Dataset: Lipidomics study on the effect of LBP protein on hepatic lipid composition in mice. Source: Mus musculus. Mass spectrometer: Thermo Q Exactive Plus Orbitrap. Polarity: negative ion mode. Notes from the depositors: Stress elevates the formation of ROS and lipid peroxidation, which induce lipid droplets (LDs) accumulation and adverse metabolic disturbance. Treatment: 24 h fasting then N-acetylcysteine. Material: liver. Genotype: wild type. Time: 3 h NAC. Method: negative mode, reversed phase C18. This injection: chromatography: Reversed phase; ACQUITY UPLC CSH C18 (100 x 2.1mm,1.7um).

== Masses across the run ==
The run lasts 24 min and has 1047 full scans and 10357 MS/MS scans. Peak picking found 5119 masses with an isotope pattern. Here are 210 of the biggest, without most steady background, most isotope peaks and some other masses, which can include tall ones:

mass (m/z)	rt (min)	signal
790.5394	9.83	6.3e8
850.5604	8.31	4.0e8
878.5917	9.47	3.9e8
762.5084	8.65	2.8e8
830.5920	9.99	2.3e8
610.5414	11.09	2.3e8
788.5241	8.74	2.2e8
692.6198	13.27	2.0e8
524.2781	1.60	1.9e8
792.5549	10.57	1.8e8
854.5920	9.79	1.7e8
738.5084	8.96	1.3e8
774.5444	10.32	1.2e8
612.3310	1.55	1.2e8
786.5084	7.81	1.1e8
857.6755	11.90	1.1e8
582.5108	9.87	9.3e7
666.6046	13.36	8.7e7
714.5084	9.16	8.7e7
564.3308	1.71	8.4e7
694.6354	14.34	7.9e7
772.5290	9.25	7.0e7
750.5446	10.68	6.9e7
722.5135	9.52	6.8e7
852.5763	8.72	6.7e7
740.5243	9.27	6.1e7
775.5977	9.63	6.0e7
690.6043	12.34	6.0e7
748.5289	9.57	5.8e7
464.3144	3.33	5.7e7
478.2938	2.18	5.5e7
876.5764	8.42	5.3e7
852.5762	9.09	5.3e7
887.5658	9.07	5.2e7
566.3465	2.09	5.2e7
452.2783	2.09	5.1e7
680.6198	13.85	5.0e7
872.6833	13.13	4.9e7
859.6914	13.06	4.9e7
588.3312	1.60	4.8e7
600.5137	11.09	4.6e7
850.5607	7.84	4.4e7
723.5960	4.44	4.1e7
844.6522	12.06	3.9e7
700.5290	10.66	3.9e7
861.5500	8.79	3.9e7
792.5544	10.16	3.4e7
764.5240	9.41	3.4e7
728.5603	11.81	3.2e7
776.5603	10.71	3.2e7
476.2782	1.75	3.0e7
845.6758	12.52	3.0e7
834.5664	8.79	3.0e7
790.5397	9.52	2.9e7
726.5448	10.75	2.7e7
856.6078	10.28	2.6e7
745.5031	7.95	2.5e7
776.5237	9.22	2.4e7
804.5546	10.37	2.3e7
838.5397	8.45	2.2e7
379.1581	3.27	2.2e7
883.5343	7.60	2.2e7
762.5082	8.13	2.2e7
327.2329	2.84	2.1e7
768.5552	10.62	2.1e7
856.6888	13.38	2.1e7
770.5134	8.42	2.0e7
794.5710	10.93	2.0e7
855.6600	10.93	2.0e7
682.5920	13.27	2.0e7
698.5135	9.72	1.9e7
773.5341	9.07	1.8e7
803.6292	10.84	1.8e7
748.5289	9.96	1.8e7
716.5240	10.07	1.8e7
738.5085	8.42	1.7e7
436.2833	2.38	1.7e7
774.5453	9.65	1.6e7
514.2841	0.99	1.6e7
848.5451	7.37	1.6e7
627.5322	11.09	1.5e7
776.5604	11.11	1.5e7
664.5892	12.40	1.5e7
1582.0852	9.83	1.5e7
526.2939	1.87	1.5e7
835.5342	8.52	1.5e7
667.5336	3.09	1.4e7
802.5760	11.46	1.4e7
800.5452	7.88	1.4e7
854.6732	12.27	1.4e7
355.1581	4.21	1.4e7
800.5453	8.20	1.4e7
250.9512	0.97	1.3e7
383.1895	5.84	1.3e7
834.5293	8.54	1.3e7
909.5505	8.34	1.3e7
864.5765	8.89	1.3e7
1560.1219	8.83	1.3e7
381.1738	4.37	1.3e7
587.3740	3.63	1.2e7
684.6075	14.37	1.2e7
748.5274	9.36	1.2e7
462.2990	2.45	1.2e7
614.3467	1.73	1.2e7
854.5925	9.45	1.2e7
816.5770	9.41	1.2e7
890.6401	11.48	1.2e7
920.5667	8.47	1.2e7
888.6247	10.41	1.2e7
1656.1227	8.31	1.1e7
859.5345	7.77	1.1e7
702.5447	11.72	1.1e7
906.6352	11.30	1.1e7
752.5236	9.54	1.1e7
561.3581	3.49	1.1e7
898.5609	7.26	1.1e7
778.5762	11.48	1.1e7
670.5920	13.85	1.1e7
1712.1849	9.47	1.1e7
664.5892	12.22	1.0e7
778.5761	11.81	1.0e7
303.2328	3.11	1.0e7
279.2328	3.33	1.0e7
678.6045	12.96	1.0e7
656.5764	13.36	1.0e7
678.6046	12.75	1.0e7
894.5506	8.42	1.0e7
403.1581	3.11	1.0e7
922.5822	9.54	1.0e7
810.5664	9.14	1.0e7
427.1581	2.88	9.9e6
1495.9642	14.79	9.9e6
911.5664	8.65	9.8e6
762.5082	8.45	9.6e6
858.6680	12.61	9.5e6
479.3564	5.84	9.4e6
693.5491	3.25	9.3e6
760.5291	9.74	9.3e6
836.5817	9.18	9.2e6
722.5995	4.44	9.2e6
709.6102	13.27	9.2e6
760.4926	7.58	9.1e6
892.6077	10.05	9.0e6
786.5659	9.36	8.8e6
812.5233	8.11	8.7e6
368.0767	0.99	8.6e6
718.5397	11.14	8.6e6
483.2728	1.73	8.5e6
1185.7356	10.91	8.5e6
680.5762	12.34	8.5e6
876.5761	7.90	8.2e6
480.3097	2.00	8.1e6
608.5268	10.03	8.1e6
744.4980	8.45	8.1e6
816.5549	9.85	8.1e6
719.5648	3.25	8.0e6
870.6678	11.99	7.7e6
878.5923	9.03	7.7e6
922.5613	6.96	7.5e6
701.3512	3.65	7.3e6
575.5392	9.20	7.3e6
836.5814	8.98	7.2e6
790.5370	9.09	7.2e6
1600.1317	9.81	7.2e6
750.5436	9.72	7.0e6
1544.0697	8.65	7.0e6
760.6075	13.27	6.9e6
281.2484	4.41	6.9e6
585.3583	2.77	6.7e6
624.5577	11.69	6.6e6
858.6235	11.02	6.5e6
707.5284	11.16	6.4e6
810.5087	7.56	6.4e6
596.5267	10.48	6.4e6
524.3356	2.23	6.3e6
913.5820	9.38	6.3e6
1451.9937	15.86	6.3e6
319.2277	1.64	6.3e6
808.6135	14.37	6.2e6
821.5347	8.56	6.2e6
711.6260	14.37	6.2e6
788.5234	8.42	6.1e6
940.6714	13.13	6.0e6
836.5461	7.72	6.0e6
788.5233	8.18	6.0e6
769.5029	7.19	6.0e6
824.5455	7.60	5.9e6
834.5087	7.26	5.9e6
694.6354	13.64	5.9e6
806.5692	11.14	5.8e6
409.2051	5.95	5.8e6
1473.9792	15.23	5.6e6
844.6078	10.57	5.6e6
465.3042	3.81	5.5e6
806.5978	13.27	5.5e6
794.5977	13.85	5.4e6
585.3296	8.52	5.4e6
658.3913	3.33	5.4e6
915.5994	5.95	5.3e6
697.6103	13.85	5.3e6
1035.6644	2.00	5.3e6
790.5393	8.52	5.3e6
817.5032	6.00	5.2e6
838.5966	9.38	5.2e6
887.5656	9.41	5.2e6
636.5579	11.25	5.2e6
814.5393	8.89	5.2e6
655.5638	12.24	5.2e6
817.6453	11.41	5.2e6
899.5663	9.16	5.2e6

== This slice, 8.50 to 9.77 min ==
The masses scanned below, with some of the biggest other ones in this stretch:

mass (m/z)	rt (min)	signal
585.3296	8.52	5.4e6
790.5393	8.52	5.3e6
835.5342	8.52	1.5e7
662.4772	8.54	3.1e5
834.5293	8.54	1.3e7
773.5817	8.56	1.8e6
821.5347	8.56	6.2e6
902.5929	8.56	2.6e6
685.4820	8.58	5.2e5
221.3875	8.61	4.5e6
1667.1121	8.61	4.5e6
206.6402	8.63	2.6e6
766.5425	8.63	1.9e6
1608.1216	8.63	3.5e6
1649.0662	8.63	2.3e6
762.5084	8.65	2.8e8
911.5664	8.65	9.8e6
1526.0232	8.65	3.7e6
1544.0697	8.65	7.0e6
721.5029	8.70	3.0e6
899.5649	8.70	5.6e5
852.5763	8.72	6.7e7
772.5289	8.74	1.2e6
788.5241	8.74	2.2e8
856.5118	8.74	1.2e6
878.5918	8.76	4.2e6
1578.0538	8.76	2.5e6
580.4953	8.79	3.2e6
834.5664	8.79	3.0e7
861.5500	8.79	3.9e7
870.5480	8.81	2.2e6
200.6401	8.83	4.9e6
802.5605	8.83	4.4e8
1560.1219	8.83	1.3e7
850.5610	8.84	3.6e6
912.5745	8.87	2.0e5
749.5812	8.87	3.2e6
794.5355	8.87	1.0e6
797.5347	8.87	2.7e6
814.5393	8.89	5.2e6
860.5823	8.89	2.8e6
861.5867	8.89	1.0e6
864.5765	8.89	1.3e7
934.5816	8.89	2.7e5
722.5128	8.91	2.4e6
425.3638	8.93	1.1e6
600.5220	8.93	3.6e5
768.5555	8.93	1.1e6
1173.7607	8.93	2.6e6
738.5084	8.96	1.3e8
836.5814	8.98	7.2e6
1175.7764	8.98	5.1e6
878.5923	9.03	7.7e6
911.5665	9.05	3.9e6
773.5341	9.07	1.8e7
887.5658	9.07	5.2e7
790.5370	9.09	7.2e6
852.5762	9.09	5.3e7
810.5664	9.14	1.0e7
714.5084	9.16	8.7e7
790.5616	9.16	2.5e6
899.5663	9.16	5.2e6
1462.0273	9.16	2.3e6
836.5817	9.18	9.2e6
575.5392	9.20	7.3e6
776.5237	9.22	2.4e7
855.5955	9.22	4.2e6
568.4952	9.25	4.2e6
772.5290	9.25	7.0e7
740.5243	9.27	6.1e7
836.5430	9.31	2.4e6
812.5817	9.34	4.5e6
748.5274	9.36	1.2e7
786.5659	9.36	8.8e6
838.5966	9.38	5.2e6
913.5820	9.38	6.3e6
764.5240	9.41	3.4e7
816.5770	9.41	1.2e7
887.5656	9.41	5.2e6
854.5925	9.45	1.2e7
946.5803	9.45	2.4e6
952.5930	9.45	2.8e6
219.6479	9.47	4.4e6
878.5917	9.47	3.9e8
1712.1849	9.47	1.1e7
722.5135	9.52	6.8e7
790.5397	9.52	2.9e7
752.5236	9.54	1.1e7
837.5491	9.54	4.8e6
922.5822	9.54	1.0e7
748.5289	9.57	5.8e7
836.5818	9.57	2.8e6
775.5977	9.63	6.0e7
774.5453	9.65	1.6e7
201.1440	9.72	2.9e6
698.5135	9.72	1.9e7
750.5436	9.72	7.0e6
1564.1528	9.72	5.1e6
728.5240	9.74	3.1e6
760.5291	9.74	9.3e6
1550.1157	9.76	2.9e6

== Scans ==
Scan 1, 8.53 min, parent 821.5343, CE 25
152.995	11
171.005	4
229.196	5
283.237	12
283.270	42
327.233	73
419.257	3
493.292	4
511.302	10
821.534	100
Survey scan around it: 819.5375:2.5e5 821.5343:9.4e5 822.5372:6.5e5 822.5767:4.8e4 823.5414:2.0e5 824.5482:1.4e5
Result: Best ion formula, uncertain: C46H78O10P-.
Peak assignments: 152.995 = C3H6O5P-; 171.005 = C3H8O6P-; 229.196 = C17H25-; 327.233 = C22H31O2-; 493.292 = C24H46O8P-; 511.302 = C24H48O9P-; 821.534 = C46H78O10P- (precursor)

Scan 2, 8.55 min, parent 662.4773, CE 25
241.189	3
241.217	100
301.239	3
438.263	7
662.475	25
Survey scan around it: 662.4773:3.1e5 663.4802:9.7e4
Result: [M-H]- of PE 30:0, C35H70NO8P. Confidence 0.98.
Peak assignments: 241.217 = C15H29O2-; 438.263 = C20H41NO7P-; 662.475 = C35H69NO8P- (precursor)

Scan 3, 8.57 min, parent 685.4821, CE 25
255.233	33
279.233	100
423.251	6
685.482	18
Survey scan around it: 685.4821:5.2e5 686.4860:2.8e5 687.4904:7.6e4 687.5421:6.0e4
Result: Ion C38H70O8P-, likely [M-H]- of C38H71O8P; structure open. Confidence 0.99. Likely class: Glycerophospholipids.
Ranked candidates for C38H71O8P [M-H]-: CCCCCC=CCC=CCCCCCCCC(=O)OCC(COP(=O)(O)OC)OC(=O)CCCCCCCCCCCCCCC (in silico): 0.13; CCCCCCC=CCCCCCCCC(=O)OCC(COP(=O)(O)OC)OC(=O)CCCCCCCC=CCCCCCCCC: 0.11; CCCCCCCC=CCCCCCCCC(=O)OCC(COP(=O)(O)OC)OC(=O)CCCCCCCC=CCCCCCCC: 0.04; none of these: 0.72
Peak assignments: 255.233 = C16H31O2-; 279.233 = C18H31O2-; 423.251 = C20H40O7P-; 685.482 = C38H70O8P- (precursor)

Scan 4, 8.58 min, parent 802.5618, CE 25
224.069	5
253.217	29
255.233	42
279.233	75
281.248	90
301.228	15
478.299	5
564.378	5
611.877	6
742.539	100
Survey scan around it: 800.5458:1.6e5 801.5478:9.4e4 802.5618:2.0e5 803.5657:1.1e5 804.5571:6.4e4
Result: Level 3: PC 34:2 | C42H80NO8P | [M+HCOO]-.
Peak assignments: 224.069 = C7H15NO5P-; 253.217 = C16H29O2-; 255.233 = C16H31O2-; 279.233 = C18H31O2-; 281.248 = C18H33O2-; 742.539 = C41H77NO8P- (C2H4O2 lost)

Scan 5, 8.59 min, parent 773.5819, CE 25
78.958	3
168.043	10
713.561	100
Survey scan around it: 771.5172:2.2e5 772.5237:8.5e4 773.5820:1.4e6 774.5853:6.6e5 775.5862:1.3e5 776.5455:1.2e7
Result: sphingomyelin; SM 36:2;O2; C41H81N2O6P; [M+HCOO]-. Only the total of carbons and double bonds is known.
Peak assignments: 168.043 = C4H11NO4P-; 713.561 = C40H78N2O6P- (C2H4O2 lost)

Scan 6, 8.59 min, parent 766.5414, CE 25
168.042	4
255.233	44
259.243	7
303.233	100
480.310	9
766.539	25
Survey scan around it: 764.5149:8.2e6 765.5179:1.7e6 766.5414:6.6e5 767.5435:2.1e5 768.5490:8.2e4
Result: Ion formula C43H77NO8P-; adduct and structure open. Confidence 1.00. Likely class: Glycerophospholipids.
Peak assignments: 255.233 = C16H31O2-; 259.243 = C19H31-; 303.233 = C20H31O2-; 480.310 = C23H47NO7P-; 766.539 = C43H77NO8P- (precursor)

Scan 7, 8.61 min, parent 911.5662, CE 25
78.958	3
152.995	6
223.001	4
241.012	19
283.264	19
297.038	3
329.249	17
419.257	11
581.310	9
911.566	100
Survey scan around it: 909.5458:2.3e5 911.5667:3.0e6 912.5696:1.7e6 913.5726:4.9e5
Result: The fragments point to phosphatidylinositol: PI 18:0_22:5, C49H85O13P, [M-H]-. Chain lengths come from the fragments; sn-positions and double-bond positions are open.
Peak assignments: 152.995 = C3H6O5P-; 223.001 = C6H8O7P-; 241.012 = C6H10O8P-; 283.264 = C18H35O2-; 297.038 = C9H14O9P-; 329.249 = C22H33O2-; 419.257 = C21H40O6P-; 581.310 = C27H50O11P-; 911.566 = C49H84O13P- (precursor)

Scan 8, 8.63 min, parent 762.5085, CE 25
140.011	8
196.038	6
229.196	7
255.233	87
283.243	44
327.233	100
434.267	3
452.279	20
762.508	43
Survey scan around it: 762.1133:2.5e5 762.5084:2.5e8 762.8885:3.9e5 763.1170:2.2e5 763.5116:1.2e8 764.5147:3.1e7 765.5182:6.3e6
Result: Lipid: PE 16:0_22:6 (C43H74NO8P, [M-H]-).
Peak assignments: 140.011 = C2H7NO4P-; 196.038 = C5H11NO5P-; 229.196 = C17H25-; 255.233 = C16H31O2-; 283.243 = C21H31-; 327.233 = C22H31O2-; 452.279 = C21H43NO7P-; 762.508 = C43H73NO8P- (precursor)

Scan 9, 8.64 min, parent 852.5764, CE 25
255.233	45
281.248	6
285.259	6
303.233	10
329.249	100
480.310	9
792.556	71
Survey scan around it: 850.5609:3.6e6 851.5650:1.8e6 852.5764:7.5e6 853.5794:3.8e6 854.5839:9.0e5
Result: Lipid: PC 16:0_22:5 (C46H82NO8P, [M+HCOO]-).
Peak assignments: 255.233 = C16H31O2-; 281.248 = C18H33O2-; 285.259 = C21H33-; 303.233 = C20H31O2-; 329.249 = C22H33O2-; 480.310 = C23H47NO7P-; 792.556 = C45H79NO8P- (C2H4O2 lost)

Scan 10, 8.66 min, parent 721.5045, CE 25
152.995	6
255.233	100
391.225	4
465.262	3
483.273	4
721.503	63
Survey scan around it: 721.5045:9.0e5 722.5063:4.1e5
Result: phosphatidylglycerol (or its isomer BMP); PG 16:0_16:0; C38H75O10P; [M-H]-.
Peak assignments: 152.995 = C3H6O5P-; 255.233 = C16H31O2-; 391.225 = C19H36O6P-; 721.503 = C38H74O10P- (precursor)

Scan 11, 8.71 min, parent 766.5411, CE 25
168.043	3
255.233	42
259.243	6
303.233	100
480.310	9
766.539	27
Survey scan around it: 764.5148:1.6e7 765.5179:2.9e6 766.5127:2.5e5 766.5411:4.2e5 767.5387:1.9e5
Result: Ion formula C43H77NO8P-; adduct and structure open. Confidence 1.00. Likely class: Glycerophospholipids.
Peak assignments: 255.233 = C16H31O2-; 259.243 = C19H31-; 303.233 = C20H31O2-; 480.310 = C23H47NO7P-; 766.539 = C43H77NO8P- (precursor)

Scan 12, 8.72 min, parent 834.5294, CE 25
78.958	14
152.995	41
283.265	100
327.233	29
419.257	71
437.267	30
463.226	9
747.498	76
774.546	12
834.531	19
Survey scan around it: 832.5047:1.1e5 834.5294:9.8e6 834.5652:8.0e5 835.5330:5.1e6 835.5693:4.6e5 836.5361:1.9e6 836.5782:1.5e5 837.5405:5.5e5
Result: The fragments point to phosphatidylserine: PS 18:0_22:6, C46H78NO10P, [M-H]-.
Peak assignments: 152.995 = C3H6O5P-; 327.233 = C22H31O2-; 419.257 = C21H40O6P-; 437.267 = C21H42O7P-; 463.226 = C25H36O6P-; 747.498 = C43H72O8P- (C3H5NO2 lost); 834.531 = C46H77NO10P- (precursor)

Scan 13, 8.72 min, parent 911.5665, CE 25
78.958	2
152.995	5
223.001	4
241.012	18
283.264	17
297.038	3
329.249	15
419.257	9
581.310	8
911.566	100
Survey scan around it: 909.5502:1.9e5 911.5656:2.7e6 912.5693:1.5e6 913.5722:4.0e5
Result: Level 3: PI 18:0_22:5 | C49H85O13P | [M-H]-. Double-bond positions are not determined.
Peak assignments: 78.958 = O3P-; 152.995 = C3H6O5P-; 223.001 = C6H8O7P-; 241.012 = C6H10O8P-; 283.264 = C18H35O2-; 297.038 = C9H14O9P-; 329.249 = C22H33O2-; 419.257 = C21H40O6P-; 581.310 = C27H50O11P-; 911.566 = C49H84O13P- (precursor)

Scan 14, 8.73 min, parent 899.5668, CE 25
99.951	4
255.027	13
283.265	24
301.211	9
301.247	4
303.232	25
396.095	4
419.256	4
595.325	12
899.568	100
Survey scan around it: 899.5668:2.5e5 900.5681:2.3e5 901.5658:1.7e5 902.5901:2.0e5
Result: Ion formula C48H84O13P-; adduct and structure open. Confidence 0.94. Likely class: Glycerophospholipids.
Peak assignments: 255.027 = C7H12O8P-; 283.265 = C18H35O2-; 303.232 = C20H31O2-; 419.256 = C21H40O6P-; 595.325 = C28H52O11P-; 899.568 = C48H84O13P- (precursor)

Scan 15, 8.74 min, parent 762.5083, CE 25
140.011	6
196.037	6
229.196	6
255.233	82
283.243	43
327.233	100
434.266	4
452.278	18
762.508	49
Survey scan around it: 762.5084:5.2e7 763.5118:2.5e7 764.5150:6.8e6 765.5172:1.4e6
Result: phosphatidylethanolamine; PE 16:0_22:6; C43H74NO8P; [M-H]-. Double-bond positions are not determined.
Peak assignments: 140.011 = C2H7NO4P-; 196.037 = C5H11NO5P-; 229.196 = C17H25-; 255.233 = C16H31O2-; 283.243 = C21H31-; 327.233 = C22H31O2-; 434.266 = C21H41NO6P-; 452.278 = C21H43NO7P-; 762.508 = C43H73NO8P- (precursor)

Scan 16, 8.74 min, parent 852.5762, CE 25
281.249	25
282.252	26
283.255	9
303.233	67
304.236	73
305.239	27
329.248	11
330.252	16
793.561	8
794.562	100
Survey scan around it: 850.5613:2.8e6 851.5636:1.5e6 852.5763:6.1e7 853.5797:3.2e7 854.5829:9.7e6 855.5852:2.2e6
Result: Lipid: PC 18:1_20:4 (C46H82NO8P, [M+HCOO]-).
Peak assignments: 281.249 = C18H33O2-; 303.233 = C20H31O2-; 329.248 = C22H33O2-

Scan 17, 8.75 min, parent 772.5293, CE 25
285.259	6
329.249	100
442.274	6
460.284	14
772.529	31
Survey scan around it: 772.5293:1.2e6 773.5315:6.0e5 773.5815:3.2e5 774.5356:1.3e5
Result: Ion C45H75NO7P-, likely [M-H]- of C45H76NO7P; structure open. Confidence 0.99. Likely class: Glycerophospholipids.
Peak assignments: 285.259 = C21H33-; 329.249 = C22H33O2-; 460.284 = C23H43NO6P-; 772.529 = C45H75NO7P- (precursor)

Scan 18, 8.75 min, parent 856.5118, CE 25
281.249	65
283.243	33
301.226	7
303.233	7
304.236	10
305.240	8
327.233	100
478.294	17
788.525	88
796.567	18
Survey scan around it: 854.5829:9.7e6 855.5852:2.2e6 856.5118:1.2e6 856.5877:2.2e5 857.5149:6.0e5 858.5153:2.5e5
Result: [M-H+HCOONa]- of PE 40:7, C45H76NO8P. Another ion of the same compound would help confirm this. Confidence 0.91.
Peak assignments: 281.249 = C18H33O2-; 283.243 = C21H31-; 303.233 = C20H31O2-; 327.233 = C22H31O2-; 788.525 = C45H75NO8P- (CHNaO2 lost)

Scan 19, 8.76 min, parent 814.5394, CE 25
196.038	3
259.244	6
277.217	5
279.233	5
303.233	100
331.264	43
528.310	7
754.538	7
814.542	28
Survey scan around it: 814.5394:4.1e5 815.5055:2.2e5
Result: Fragments are those of a phosphatidylethanolamine. Mass fits PE 20:4_22:4, C47H78NO8P, as [M-H]-. Double-bond positions are not determined.
Peak assignments: 259.244 = C19H31-; 277.217 = C18H29O2-; 279.233 = C18H31O2-; 303.233 = C20H31O2-; 331.264 = C22H35O2-; 528.310 = C27H47NO7P-; 814.542 = C47H77NO8P- (precursor)

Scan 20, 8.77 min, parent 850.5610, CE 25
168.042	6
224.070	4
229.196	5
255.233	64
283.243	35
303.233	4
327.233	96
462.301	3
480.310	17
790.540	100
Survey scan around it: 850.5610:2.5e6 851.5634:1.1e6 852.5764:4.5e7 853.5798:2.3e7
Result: phosphatidylcholine; PC 16:0_22:6; C46H80NO8P; [M+HCOO]-.
Peak assignments: 229.196 = C17H25-; 255.233 = C16H31O2-; 283.243 = C21H31-; 303.233 = C20H31O2-; 327.233 = C22H31O2-; 480.310 = C23H47NO7P-; 790.540 = C45H77NO8P- (C2H4O2 lost)

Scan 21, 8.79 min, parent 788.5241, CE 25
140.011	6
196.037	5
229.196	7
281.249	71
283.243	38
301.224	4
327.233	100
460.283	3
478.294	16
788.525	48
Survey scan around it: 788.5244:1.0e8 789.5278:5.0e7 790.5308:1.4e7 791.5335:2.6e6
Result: Comes out with scan 18, and together they fit one molecule, C45H76NO8P, as [M-H+HCOONa]- there and [M-H]- here. PE 18:1_22:6, C45H76NO8P, [M-H]-; phosphatidylethanolamine by its class-specific fragments.
Peak assignments: 140.011 = C2H7NO4P-; 196.037 = C5H11NO5P-; 229.196 = C17H25-; 281.249 = C18H33O2-; 283.243 = C21H31-; 327.233 = C22H31O2-; 478.294 = C23H45NO7P-; 788.525 = C45H75NO8P- (precursor)

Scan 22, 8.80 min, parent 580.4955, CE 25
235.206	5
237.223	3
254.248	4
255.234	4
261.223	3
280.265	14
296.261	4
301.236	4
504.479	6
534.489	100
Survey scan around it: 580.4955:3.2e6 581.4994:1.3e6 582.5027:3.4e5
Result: Ion formula C35H66NO5-; adduct and structure open. Confidence 1.00. Likely class: Fatty Acyls.
Peak assignments: 235.206 = C16H27O-; 254.248 = C16H32NO-; 280.265 = C18H34NO-; 504.479 = C33H62NO2- (C2H4O3 lost); 534.489 = C34H64NO3- (CH2O2 lost)

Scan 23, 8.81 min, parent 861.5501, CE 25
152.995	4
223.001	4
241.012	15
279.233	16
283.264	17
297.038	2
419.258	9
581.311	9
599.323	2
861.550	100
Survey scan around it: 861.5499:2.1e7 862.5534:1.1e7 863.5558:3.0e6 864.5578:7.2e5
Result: phosphatidylinositol; PI 18:0_18:2; C45H83O13P; [M-H]-.
Peak assignments: 152.995 = C3H6O5P-; 223.001 = C6H8O7P-; 241.012 = C6H10O8P-; 279.233 = C18H31O2-; 283.264 = C18H35O2-; 297.038 = C9H14O9P-; 419.258 = C21H40O6P-; 581.311 = C27H50O11P-; 861.550 = C45H82O13P- (precursor)

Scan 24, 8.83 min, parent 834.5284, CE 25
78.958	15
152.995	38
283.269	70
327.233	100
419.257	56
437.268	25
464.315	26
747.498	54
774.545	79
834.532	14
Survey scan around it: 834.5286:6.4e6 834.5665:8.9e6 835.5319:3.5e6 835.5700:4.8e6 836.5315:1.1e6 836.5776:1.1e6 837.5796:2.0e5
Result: Ion formula C46H77NO10P-; adduct and structure open. Confidence 0.95. Likely class: Glycerophospholipids.
Peak assignments: 152.995 = C3H6O5P-; 327.233 = C22H31O2-; 419.257 = C21H40O6P-; 437.268 = C21H42O7P-; 464.315 = C23H47NO6P-; 747.498 = C43H72O8P- (C3H5NO2 lost); 834.532 = C46H77NO10P- (precursor)

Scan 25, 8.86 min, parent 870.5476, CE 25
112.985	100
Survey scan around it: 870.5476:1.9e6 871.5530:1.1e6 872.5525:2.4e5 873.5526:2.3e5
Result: This mass peaks at the same time as that of scan 4, and together they fit one molecule, C42H80NO8P, as [M+HCOO]- there and [M+HCOO+HCOONa]- here. That would make the ion C44H82NNaO12P-.
Peak assignments: 112.985 = C2H2NaO4-

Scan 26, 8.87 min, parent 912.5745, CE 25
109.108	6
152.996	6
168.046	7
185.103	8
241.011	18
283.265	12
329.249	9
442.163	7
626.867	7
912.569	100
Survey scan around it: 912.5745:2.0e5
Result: Ion formula C50H84NNaO10P-; adduct and structure open. Another ion of the same compound would help confirm this. Confidence 0.93.
Peak assignments: 168.046 = C11H6NO-; 329.249 = C22H33O2-; 912.569 = C50H84NNaO10P- (precursor)

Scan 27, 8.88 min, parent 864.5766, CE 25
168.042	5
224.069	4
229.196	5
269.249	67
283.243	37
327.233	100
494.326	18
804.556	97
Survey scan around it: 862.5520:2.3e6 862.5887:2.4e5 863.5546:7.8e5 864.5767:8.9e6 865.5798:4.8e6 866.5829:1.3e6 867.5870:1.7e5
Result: [M+HCOO]- of PC 17:0_22:6, C47H82NO8P (rule-based lipid annotation).
Peak assignments: 168.042 = C4H11NO4P-; 224.069 = C7H15NO5P-; 229.196 = C17H25-; 269.249 = C17H33O2-; 283.243 = C21H31-; 327.233 = C22H31O2-; 494.326 = C24H49NO7P-; 804.556 = C46H79NO8P- (C2H4O2 lost)

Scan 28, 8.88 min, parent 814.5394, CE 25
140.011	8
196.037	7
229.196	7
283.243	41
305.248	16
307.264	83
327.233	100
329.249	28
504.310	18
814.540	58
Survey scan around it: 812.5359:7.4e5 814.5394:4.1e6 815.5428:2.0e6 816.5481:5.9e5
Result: Fragments are those of a phosphatidylethanolamine. Mass fits PE 20:2_22:6, C47H78NO8P, as [M-H]-. Chain lengths come from the fragments; sn-positions and double-bond positions are open.
Peak assignments: 140.011 = C2H7NO4P-; 196.037 = C5H11NO5P-; 229.196 = C17H25-; 283.243 = C21H31-; 305.248 = C20H33O2-; 307.264 = C20H35O2-; 327.233 = C22H31O2-; 329.249 = C22H33O2-; 504.310 = C25H47NO7P-; 814.540 = C47H77NO8P- (precursor)

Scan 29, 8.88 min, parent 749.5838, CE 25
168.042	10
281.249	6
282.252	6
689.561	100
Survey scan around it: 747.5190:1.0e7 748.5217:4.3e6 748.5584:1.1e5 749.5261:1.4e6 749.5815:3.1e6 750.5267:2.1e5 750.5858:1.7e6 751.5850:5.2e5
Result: sphingomyelin; SM 34:0;O2; C39H81N2O6P; [M+HCOO]-.
Peak assignments: 168.042 = C4H11NO4P-; 281.249 = C18H33O2-; 689.561 = C38H78N2O6P- (C2H4O2 lost)

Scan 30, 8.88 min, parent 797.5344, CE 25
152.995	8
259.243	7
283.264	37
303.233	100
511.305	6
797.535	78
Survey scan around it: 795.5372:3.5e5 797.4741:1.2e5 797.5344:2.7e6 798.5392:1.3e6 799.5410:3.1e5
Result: The fragments point to phosphatidylglycerol (or its isomer BMP): PG 18:0_20:4, C44H79O10P, [M-H]-.
Peak assignments: 152.995 = C3H6O5P-; 259.243 = C19H31-; 283.264 = C18H35O2-; 303.233 = C20H31O2-; 511.305 = C24H48O9P-; 797.535 = C44H78O10P- (precursor)

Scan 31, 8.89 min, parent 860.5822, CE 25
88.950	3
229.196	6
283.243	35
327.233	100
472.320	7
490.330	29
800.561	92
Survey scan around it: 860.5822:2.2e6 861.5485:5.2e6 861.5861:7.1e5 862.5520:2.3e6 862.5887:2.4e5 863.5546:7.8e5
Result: [M+HCOO]- of PC O-40:8, C48H82NO7P. Confidence 0.97.
Peak assignments: 229.196 = C17H25-; 283.243 = C21H31-; 327.233 = C22H31O2-; 490.330 = C25H49NO6P-; 800.561 = C47H79NO7P- (C2H4O2 lost)

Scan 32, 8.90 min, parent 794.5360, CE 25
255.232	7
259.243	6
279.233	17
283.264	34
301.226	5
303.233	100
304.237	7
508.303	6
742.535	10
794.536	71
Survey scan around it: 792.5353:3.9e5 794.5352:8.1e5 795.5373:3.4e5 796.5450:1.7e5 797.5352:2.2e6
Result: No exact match. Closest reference: PE 38:4 ([M-H]- 766.5392), shifted by +27.9949 (+CO). Ion C44H77NO9P-, neutral C44H78NO9P. The link is tentative.
Peak assignments: 255.232 = C16H31O2-; 259.243 = C19H31-; 279.233 = C18H31O2-; 283.264 = C18H35O2-; 303.233 = C20H31O2-; 508.303 = C24H47NO8P-; 794.536 = C44H77NO9P- (precursor)

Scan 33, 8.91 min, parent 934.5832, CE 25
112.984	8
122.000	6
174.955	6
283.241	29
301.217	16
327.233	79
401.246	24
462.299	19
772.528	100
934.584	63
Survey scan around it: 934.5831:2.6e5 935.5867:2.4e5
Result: Best ion formula, uncertain: C51H85NO12P-. Confidence 0.68.
Peak assignments: 301.217 = C20H29O2-; 327.233 = C22H31O2-; 401.246 = C21H38O5P-; 462.299 = C23H45NO6P-; 772.528 = C45H75NO7P- (C6H10O5 lost); 934.584 = C51H85NO12P- (precursor)

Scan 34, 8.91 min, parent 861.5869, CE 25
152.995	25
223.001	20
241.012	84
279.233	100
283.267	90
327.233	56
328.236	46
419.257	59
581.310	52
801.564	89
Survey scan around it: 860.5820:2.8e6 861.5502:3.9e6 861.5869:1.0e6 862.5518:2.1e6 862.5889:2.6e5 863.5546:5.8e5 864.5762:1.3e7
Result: Likely the lipid PC O-40:8 (C48H82NO7P, [M+HCOO]-). What was isolated is the M+1 isotope of that ion. Confidence 0.85. The spectrum may be mixed.

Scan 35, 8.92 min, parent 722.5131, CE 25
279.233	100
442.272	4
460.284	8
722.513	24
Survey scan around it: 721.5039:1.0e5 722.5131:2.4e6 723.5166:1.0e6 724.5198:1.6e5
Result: Ion C41H73NO7P-, likely [M-H]- of C41H74NO7P; structure open. Confidence 0.99. Likely class: Glycerophospholipids.
Peak assignments: 279.233 = C18H31O2-; 460.284 = C23H43NO6P-; 722.513 = C41H73NO7P- (precursor)

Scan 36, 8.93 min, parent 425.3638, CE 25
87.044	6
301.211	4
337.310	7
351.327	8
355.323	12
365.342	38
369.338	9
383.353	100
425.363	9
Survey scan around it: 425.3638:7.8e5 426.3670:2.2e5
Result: Ion formula C26H49O4-; adduct and structure open. Confidence 1.00. Likely class: Fatty Acyls.
Peak assignments: 337.310 = C22H41O2- (C4H8O2 lost); 351.327 = C23H43O2- (C3H6O2 lost); 365.342 = C24H45O2- (C2H4O2 lost); 383.353 = C24H47O3- (C2H2O lost); 425.363 = C26H49O4- (precursor)

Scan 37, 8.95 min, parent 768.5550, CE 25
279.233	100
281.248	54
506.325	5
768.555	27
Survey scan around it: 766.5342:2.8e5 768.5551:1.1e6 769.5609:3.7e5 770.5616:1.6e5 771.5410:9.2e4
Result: Ion C43H79NO8P-, likely [M-H]- of C43H80NO8P; structure open. Confidence 0.99. Likely class: Glycerophospholipids.
Ranked candidates for C43H80NO8P [M-H]-: PE-NMe2(18:2(9Z,12Z)/18:1(9Z)), CCCCCC=CCC=CCCCCCCCC(=O)OCC(COP(=O)(O)OCCN(C)C)OC(=O)CCCCCCCC=CCCCCCCCC: 0.14; PE-NMe2(18:1(9Z)/18:2(9Z,12Z)), CCCCCC=CCC=CCCCCCCCC(=O)OC(COC(=O)CCCCCCCC=CCCCCCCCC)COP(=O)(O)OCCN(C)C: 0.03; none of these: 0.83
Peak assignments: 279.233 = C18H31O2-; 281.248 = C18H33O2-; 506.325 = C25H49NO7P-; 768.555 = C43H79NO8P- (precursor)

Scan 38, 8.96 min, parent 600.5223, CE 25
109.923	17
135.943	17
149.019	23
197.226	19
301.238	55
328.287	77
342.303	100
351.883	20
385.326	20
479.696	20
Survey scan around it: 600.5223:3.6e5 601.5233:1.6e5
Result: Best ion formula, uncertain: C35H70NO6-. A better scan would help confirm this.

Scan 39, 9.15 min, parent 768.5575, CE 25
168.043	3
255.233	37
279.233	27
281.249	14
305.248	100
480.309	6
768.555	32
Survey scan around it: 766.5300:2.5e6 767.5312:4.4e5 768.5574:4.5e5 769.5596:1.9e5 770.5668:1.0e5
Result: [M-H]- of PE 38:3, C43H80NO8P. Confidence 0.97.
Peak assignments: 255.233 = C16H31O2-; 279.233 = C18H31O2-; 281.249 = C18H33O2-; 305.248 = C20H33O2-; 480.309 = C23H47NO7P-; 768.555 = C43H79NO8P- (precursor)

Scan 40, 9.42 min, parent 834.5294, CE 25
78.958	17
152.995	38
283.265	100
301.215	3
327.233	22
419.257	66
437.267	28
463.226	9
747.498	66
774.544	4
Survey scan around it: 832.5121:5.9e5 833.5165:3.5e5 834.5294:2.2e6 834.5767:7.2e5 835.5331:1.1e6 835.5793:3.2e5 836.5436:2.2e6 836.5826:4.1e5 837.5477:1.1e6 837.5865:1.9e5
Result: Level 3: PS 18:0_22:6 | C46H78NO10P | [M-H]-. Double-bond positions are not determined.
Peak assignments: 152.995 = C3H6O5P-; 327.233 = C22H31O2-; 419.257 = C21H40O6P-; 437.267 = C21H42O7P-; 463.226 = C25H36O6P-; 747.498 = C43H72O8P- (C3H5NO2 lost)

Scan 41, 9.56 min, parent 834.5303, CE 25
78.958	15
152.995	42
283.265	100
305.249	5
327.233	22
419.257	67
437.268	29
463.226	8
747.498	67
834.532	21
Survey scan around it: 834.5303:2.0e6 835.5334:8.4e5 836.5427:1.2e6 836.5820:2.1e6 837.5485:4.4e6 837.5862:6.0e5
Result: [M-H]- of PS 18:0_22:6, C46H78NO10P (rule-based lipid annotation).
Peak assignments: 152.995 = C3H6O5P-; 305.249 = C20H33O2-; 327.233 = C22H31O2-; 419.257 = C21H40O6P-; 437.268 = C21H42O7P-; 463.226 = C25H36O6P-; 747.498 = C43H72O8P- (C3H5NO2 lost); 834.532 = C46H77NO10P- (precursor)

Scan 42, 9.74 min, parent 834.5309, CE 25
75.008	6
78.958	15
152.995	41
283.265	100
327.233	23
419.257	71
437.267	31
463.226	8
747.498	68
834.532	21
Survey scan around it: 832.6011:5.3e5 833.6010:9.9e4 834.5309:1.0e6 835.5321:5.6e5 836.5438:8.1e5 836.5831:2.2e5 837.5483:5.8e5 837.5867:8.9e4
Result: [M-H]- of PS 18:0_22:6, C46H78NO10P (rule-based lipid annotation). Chain lengths come from the fragments; sn-positions and double-bond positions are open.
Peak assignments: 152.995 = C3H6O5P-; 283.265 = C18H35O2-; 327.233 = C22H31O2-; 419.257 = C21H40O6P-; 437.267 = C21H42O7P-; 463.226 = C25H36O6P-; 747.498 = C43H72O8P- (C3H5NO2 lost); 834.532 = C46H77NO10P- (precursor)

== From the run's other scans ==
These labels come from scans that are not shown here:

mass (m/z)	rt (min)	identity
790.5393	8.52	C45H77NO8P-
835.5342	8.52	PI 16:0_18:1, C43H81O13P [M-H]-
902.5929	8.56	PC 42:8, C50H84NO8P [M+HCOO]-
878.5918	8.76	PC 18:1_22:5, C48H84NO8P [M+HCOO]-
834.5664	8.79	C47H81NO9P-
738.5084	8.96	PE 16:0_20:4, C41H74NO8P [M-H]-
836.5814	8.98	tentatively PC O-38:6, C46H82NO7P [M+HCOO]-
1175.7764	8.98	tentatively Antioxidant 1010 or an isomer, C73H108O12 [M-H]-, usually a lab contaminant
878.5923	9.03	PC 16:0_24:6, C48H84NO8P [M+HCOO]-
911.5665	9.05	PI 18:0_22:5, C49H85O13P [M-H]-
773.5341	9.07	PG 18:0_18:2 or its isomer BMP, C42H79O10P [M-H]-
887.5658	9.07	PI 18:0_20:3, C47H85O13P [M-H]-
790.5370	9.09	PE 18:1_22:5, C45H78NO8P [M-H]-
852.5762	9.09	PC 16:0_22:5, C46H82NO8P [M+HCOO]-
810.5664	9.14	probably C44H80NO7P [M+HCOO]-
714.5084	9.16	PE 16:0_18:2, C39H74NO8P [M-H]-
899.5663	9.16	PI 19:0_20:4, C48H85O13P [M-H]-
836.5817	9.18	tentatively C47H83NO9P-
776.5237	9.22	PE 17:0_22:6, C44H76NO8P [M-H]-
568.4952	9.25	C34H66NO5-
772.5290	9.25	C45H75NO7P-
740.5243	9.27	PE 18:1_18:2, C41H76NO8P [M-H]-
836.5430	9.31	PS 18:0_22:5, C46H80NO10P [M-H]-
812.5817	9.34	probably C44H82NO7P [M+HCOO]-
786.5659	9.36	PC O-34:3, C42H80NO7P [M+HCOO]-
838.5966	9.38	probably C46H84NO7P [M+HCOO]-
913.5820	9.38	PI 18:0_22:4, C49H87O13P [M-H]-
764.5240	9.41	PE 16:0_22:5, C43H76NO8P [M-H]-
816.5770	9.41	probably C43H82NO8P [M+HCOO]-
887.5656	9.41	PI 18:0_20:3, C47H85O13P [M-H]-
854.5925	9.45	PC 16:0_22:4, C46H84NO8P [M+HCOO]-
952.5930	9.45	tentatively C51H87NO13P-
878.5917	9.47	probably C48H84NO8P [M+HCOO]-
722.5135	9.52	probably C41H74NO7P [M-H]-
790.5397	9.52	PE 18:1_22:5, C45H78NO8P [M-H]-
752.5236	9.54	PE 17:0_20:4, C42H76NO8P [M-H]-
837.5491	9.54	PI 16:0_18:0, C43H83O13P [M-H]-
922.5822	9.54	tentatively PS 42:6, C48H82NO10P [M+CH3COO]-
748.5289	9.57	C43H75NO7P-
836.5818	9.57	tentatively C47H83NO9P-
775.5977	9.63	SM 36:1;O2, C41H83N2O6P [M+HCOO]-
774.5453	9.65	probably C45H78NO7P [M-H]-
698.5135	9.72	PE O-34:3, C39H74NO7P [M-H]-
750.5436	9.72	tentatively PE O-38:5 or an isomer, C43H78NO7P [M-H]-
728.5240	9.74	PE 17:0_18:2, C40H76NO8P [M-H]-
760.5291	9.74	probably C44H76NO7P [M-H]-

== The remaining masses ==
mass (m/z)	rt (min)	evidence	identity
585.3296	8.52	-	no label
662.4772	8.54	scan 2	PE 30:0, C35H70NO8P [M-H]-
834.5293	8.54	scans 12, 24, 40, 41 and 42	PS 18:0_22:6, C46H78NO10P [M-H]-
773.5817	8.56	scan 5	SM 36:2;O2, C41H81N2O6P [M+HCOO]-
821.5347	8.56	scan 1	tentatively C46H78O10P-
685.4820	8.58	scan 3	probably C38H71O8P [M-H]-
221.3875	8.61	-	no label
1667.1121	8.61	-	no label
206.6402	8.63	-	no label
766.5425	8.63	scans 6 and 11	C43H77NO8P-
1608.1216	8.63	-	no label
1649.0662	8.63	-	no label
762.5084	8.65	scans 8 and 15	PE 16:0_22:6, C43H74NO8P [M-H]-
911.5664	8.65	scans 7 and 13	PI 18:0_22:5, C49H85O13P [M-H]-
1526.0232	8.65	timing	probably [2M-H]- of the molecule that gives 762.5084 (PE 16:0_22:6)
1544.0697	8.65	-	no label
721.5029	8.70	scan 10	PG 16:0_16:0 or its isomer BMP, C38H75O10P [M-H]-
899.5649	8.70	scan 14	C48H84O13P-
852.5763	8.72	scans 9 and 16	PC 16:0_22:5, C46H82NO8P [M+HCOO]-
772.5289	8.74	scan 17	probably C45H76NO7P [M-H]-
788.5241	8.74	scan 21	PE 18:1_22:6, C45H76NO8P [M-H]-
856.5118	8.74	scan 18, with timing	probably [M-H+HCOONa]- of the molecule that gives 788.5241 (PE 18:1_22:6)
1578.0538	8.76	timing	probably [2M-H]- of the molecule that gives 788.5241 (PE 18:1_22:6)
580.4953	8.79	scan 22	C35H66NO5-
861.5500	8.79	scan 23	PI 18:0_18:2, C45H83O13P [M-H]-
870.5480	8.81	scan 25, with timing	probably [M+HCOO+HCOONa]- of the molecule that gives 802.5605 (PC 34:2)
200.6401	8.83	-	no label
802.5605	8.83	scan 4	PC 34:2, C42H80NO8P [M+HCOO]-
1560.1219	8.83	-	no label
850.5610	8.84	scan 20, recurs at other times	PC 16:0_22:6, C46H80NO8P [M+HCOO]- (perhaps background, or a peak's tail)
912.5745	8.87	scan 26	probably C50H84NNaO10P-
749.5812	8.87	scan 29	SM 34:0;O2, C39H81N2O6P [M+HCOO]-
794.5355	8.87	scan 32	probably C44H78NO9P [M-H]-
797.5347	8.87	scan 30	PG 18:0_20:4 or its isomer BMP, C44H79O10P [M-H]-
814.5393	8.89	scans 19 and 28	PE 20:4_22:4, C47H78NO8P [M-H]-
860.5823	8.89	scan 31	PC O-40:8, C48H82NO7P [M+HCOO]-
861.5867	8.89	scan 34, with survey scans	probably an isotope peak of 860.5823
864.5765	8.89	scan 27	PC 17:0_22:6, C47H82NO8P [M+HCOO]-
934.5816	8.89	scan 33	tentatively C51H85NO12P-
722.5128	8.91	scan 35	probably C41H74NO7P [M-H]-
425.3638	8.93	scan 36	C26H49O4-
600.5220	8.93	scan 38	tentatively C35H70NO6-
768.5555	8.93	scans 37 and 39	PE 38:3, C43H80NO8P [M-H]-
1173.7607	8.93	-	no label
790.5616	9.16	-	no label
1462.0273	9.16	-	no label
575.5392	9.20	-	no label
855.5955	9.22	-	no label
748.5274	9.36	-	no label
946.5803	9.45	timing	probably [M+HCOO+HCOONa]- of the molecule that gives 878.5917 (C48H84NO8P)
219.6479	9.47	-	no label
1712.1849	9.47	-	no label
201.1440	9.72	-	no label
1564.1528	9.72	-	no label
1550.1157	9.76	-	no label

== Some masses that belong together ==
- At 8.65 min, 2 masses probably come from one molecule, PE 16:0_22:6 (C43H74NO8P): 762.5084 [M-H]- and 1526.0232 [2M-H]-.
- At 8.74 min, 3 masses probably come from one molecule, PE 18:1_22:6 (C45H76NO8P): 788.5241 [M-H]-, 856.5118 [M-H+HCOONa]- and 1578.0538 [2M-H]-.
- At 8.83 min, 2 masses probably come from one molecule, PC 34:2 (C42H80NO8P): 802.5605 [M+HCOO]- and 870.5480 [M+HCOO+HCOONa]-.
- At 9.47 min, 2 masses probably come from one molecule, C48H84NO8P: 878.5917 [M+HCOO]- and 946.5803 [M+HCOO+HCOONa]-.